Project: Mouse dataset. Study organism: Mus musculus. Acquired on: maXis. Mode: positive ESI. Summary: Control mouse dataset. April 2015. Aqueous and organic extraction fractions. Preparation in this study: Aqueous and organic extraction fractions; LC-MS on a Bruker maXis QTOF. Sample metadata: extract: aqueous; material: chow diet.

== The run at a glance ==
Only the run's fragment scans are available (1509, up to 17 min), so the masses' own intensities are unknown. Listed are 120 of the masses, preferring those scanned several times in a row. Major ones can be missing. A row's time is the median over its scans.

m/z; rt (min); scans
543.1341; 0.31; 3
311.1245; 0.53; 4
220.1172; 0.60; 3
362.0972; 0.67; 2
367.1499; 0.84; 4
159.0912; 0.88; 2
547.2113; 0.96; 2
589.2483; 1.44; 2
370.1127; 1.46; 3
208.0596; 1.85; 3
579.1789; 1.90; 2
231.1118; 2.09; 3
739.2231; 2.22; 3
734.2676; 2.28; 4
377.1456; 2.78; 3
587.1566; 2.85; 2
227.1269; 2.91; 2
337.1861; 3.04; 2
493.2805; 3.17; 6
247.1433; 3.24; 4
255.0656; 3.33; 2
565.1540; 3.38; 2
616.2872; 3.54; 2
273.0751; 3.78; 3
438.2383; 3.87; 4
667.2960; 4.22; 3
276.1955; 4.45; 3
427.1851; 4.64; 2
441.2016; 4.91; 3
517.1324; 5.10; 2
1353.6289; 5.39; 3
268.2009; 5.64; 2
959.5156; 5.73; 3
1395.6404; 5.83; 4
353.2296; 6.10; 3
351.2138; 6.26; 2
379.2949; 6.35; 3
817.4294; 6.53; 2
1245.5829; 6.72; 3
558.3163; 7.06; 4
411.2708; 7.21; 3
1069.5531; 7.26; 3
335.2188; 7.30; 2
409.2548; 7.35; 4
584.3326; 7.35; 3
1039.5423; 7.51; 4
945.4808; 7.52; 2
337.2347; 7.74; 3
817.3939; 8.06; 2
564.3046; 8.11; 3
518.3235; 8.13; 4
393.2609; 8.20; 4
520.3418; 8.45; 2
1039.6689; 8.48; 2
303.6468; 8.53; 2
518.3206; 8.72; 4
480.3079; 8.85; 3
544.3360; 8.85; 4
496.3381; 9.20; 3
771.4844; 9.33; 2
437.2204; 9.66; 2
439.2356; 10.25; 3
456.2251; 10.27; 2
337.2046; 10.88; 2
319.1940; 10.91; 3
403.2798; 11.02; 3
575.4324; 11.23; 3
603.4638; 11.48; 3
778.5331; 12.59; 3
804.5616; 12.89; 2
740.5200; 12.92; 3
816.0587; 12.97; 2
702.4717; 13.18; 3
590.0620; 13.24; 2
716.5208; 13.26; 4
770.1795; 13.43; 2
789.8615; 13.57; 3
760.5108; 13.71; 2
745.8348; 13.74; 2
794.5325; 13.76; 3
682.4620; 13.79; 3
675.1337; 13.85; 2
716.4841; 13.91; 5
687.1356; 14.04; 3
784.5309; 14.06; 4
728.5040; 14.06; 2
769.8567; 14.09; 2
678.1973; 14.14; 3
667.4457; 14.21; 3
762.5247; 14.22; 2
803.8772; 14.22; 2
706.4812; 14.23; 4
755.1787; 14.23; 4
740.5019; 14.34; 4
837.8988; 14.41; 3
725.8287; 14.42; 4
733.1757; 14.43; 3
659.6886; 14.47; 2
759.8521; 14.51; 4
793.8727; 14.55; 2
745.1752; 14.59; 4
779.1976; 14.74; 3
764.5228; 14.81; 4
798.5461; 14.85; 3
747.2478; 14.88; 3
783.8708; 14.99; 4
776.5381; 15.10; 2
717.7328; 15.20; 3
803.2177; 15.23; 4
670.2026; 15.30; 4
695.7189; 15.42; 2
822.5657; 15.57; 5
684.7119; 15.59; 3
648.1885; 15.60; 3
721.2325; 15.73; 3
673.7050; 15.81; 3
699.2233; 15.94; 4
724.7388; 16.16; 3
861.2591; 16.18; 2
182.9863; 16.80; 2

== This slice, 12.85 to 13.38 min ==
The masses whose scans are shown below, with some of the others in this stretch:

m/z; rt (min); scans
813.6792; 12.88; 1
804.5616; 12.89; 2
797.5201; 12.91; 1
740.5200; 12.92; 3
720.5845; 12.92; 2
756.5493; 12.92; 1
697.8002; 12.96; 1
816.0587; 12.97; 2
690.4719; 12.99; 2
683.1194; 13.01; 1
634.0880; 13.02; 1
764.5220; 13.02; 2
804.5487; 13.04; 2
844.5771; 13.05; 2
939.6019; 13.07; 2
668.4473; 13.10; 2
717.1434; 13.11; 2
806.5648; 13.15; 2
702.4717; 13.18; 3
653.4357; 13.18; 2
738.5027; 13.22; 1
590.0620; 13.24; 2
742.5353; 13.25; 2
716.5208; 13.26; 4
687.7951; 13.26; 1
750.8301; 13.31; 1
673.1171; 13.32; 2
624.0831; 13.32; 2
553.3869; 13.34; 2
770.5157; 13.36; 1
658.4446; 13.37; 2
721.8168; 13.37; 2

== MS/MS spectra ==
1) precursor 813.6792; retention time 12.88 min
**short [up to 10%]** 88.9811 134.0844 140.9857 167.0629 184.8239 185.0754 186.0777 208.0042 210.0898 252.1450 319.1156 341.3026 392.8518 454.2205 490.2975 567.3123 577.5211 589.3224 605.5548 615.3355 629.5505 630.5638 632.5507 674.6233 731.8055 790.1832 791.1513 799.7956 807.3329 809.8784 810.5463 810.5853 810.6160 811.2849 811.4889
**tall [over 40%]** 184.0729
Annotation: [M+H]+ of SM 42:2;O2, C47H93N2O6P (rule-based lipid annotation).
Peaks:
341.3026 C21H41O3+
184.0729 C5H15NO4P+

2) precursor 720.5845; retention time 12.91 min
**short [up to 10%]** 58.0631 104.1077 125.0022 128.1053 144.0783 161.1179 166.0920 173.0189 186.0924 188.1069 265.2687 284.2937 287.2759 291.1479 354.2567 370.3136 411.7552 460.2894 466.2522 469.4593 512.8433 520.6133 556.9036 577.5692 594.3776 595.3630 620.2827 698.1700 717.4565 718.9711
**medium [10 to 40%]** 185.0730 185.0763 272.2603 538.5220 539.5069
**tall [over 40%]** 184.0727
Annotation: Tentatively the lipid PC O-32:0 (C40H82NO7P, [M+H]+). A better scan would help confirm this.
Peaks:
539.5069 C37H65NO+•
469.4593 C30H61O3+
284.2937 C18H38NO+
188.1069 C12H14NO+
184.0727 C5H15NO4P+

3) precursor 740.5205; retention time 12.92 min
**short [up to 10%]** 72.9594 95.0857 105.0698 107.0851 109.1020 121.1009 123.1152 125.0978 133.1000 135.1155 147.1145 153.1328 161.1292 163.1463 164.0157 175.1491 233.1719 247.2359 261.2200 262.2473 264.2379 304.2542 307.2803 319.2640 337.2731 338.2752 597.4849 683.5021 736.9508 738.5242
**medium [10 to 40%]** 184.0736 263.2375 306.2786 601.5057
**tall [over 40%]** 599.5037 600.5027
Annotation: The ion is C41H75NO8P+.
Peaks:
599.5037 C39H67O4+ (C2H8NO4P lost)
337.2731 C21H37O3+
306.2786 C20H36NO+
263.2375 C18H31O+
184.0736 C5H15NO4P+
121.1009 C9H13+
107.0851 C8H11+
105.0698 C8H9+
95.0857 C7H11+

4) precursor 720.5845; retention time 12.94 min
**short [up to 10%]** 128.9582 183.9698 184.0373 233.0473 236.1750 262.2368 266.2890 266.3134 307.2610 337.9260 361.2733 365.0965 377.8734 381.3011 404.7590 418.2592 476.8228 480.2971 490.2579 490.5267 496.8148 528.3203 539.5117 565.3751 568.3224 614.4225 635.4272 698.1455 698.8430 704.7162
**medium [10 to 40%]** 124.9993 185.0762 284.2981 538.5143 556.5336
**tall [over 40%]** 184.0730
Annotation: Tentatively the lipid PC O-32:0 (C40H82NO7P, [M+H]+). A better scan would help confirm this.
Peaks:
538.5143 C34H68NO3+ (C6H15O4P lost)
361.2733 C23H37O3+
307.2610 C20H35O2+
262.2368 C14H32NO3+
184.0730 C5H15NO4P+
184.0373 C4H11NO5P+
124.9993 C2H6O4P+

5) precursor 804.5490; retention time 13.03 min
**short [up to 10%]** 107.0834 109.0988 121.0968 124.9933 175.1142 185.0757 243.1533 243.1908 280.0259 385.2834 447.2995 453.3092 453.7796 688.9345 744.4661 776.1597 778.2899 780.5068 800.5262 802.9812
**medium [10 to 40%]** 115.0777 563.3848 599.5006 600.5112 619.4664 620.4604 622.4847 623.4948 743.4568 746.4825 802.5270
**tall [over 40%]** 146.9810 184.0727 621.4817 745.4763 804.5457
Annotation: The ion is C44H80NNaO8P+. Likely class: Glycerophospholipids.
Peaks:
804.5457 C44H80NNaO8P+ (precursor)
745.4763 C41H71NaO8P+ (C3H9N lost)
146.9810 C2H5NaO4P+

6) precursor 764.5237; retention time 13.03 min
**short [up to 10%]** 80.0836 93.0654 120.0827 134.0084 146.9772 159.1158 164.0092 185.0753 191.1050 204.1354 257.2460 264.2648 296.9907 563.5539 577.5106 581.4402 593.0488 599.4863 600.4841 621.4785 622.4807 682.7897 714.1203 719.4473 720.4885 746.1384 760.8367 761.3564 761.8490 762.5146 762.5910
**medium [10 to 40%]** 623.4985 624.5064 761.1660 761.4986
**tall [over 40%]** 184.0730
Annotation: The ion is C43H75NO8P+. Likely class: Glycerophospholipids.
Peaks:
563.5539 C41H71+
191.1050 C12H15O2+
184.0730 C5H15NO4P+
164.0092 C4H7NO4P+
134.0084 C3H4NO5+

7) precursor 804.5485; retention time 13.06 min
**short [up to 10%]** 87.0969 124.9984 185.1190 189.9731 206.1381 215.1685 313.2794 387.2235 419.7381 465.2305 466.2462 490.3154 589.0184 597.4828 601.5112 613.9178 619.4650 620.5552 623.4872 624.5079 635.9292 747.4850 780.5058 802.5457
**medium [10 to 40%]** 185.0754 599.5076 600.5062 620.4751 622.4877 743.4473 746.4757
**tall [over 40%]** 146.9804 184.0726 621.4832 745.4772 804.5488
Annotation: The ion is C44H80NNaO8P+. Likely class: Glycerophospholipids.
Peaks:
804.5488 C44H80NNaO8P+ (precursor)
746.4757 C40H70NNaO8P+ (C4H10 lost)
745.4772 C41H71NaO8P+ (C3H9N lost)
206.1381 C9H20NO4+
185.1190 C13H15N+•
146.9804 C2H5NaO4P+

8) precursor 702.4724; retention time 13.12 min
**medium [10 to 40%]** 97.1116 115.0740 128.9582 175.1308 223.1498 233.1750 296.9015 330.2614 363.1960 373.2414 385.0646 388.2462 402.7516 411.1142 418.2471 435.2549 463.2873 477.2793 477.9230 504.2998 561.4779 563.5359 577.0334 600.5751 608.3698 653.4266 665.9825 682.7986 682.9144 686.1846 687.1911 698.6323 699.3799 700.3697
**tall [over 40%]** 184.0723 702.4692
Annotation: Best ion formula, uncertain: C37H69NO9P+. A better scan would help confirm this.

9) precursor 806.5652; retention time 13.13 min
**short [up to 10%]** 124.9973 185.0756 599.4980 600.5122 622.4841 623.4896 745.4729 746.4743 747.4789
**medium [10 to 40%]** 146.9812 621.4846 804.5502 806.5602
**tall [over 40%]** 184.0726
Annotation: Ion C46H81NO8P+, likely [M+H]+ of C46H80NO8P; structure open. Likely class: Glycerophospholipids.
Peaks:
806.5602 C46H81NO8P+ (precursor)
622.4841 C40H64NO4+
599.4980 C39H67O4+
184.0726 C5H15NO4P+

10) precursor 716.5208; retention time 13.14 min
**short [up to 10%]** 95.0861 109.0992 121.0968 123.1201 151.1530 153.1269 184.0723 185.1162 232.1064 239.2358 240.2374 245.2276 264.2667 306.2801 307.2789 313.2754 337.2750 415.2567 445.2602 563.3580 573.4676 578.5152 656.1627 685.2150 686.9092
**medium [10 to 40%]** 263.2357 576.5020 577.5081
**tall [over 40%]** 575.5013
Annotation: The ion is C39H75NO8P+. Likely class: Glycerophospholipids.
Peaks:
575.5013 C37H67O4+ (C2H8NO4P lost)
306.2801 C20H36NO+
263.2357 C18H31O+
239.2358 C16H31O+
184.0723 C5H15NO4P+

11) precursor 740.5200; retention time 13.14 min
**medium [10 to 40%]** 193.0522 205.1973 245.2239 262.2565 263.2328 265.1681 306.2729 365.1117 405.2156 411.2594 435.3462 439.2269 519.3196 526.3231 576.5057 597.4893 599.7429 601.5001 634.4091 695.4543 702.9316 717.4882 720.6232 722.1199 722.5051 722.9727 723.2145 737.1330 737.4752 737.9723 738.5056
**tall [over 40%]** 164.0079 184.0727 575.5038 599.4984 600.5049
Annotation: The ion is C41H75NO8P+.

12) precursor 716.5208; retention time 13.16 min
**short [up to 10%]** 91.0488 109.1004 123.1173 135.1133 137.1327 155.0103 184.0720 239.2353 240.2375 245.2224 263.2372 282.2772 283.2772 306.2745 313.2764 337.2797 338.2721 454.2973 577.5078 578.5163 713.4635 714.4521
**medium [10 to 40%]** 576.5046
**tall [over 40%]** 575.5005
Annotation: The ion is C39H75NO8P+.
Peaks:
575.5005 C37H67O4+ (C2H8NO4P lost)
282.2772 C18H36NO+
263.2372 C18H31O+
239.2353 C16H31O+
184.0720 C5H15NO4P+

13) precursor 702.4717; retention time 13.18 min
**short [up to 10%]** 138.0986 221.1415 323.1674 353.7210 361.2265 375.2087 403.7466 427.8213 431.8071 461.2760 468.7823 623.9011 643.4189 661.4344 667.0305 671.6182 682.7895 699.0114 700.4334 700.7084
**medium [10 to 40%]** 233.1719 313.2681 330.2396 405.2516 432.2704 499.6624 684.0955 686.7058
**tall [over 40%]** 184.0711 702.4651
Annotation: Best ion formula, uncertain: C37H69NO9P+.

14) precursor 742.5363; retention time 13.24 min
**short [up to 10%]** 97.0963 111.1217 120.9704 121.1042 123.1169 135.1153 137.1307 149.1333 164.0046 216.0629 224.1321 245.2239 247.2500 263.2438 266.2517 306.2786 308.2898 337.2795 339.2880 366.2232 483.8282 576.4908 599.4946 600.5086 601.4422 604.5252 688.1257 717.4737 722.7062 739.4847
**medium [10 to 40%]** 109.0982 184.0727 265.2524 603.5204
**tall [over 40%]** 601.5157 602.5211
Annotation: The ion is C41H77NO8P+. Likely class: Glycerophospholipids.
Peaks:
601.5157 C39H69O4+ (C2H8NO4P lost)
600.5086 C35H71NO4P+ (C6H6O4 lost)
339.2880 C21H39O3+
306.2786 C20H36NO+
265.2524 C18H33O+
184.0727 C5H15NO4P+
135.1153 C10H15+
123.1169 C9H15+

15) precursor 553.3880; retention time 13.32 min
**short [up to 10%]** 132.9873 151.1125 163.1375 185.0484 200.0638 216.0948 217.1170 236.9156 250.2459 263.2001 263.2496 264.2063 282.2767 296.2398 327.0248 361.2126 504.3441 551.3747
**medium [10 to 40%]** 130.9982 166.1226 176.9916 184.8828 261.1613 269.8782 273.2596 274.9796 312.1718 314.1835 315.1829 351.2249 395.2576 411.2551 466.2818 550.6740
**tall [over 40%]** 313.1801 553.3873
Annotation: Best ion formula, uncertain: C30H58NaO5S+. A better scan would help confirm this.

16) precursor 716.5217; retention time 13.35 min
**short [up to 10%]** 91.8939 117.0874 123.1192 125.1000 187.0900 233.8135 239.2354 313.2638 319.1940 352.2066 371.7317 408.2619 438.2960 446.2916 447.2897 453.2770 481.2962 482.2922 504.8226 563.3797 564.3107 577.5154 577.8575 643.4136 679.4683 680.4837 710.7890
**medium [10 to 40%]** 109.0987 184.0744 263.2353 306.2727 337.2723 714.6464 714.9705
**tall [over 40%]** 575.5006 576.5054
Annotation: The ion is C39H75NO8P+. Likely class: Glycerophospholipids.
Peaks:
577.5154 C37H69O4+ (C2H6NO4P lost)
575.5006 C37H67O4+ (C2H8NO4P lost)
438.2960 C21H45NO6P+
337.2723 C21H37O3+
263.2353 C18H31O+
239.2354 C16H31O+

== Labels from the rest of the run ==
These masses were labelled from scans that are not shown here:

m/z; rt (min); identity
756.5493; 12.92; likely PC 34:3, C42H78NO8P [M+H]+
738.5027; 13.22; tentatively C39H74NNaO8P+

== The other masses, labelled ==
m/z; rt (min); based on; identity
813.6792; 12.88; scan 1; SM 42:2;O2, C47H93N2O6P [M+H]+
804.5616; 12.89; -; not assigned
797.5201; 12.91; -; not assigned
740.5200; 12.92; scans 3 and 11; C41H75NO8P+
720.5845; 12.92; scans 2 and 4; tentatively PC O-32:0, C40H82NO7P [M+H]+
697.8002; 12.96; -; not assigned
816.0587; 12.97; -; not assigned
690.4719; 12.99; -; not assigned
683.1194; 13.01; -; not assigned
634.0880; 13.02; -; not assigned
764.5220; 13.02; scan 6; C43H75NO8P+
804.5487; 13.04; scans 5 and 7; C44H80NNaO8P+
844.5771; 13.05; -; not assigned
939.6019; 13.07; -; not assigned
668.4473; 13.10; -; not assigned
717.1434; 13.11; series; probably an ethoxylated polymer, one of a series with steps of C2H4O
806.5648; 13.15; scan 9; probably C46H80NO8P [M+H]+
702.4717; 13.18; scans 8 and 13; tentatively C37H69NO9P+, in a PEG-type series, so probably a contaminant
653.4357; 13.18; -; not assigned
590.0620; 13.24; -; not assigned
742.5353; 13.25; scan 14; C41H77NO8P+
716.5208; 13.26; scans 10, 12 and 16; C39H75NO8P+
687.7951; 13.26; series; probably an ethoxylated polymer, one of a series with steps of C2H4O
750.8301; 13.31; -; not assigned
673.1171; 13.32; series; probably an ethoxylated polymer, one of a series with steps of C2H4O
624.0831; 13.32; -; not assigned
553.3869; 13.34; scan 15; tentatively C30H58NaO5S+
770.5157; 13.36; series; probably an ethoxylated polymer, one of a series with steps of C2H4O
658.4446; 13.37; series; probably an ethoxylated polymer, one of a series with steps of C2H4O
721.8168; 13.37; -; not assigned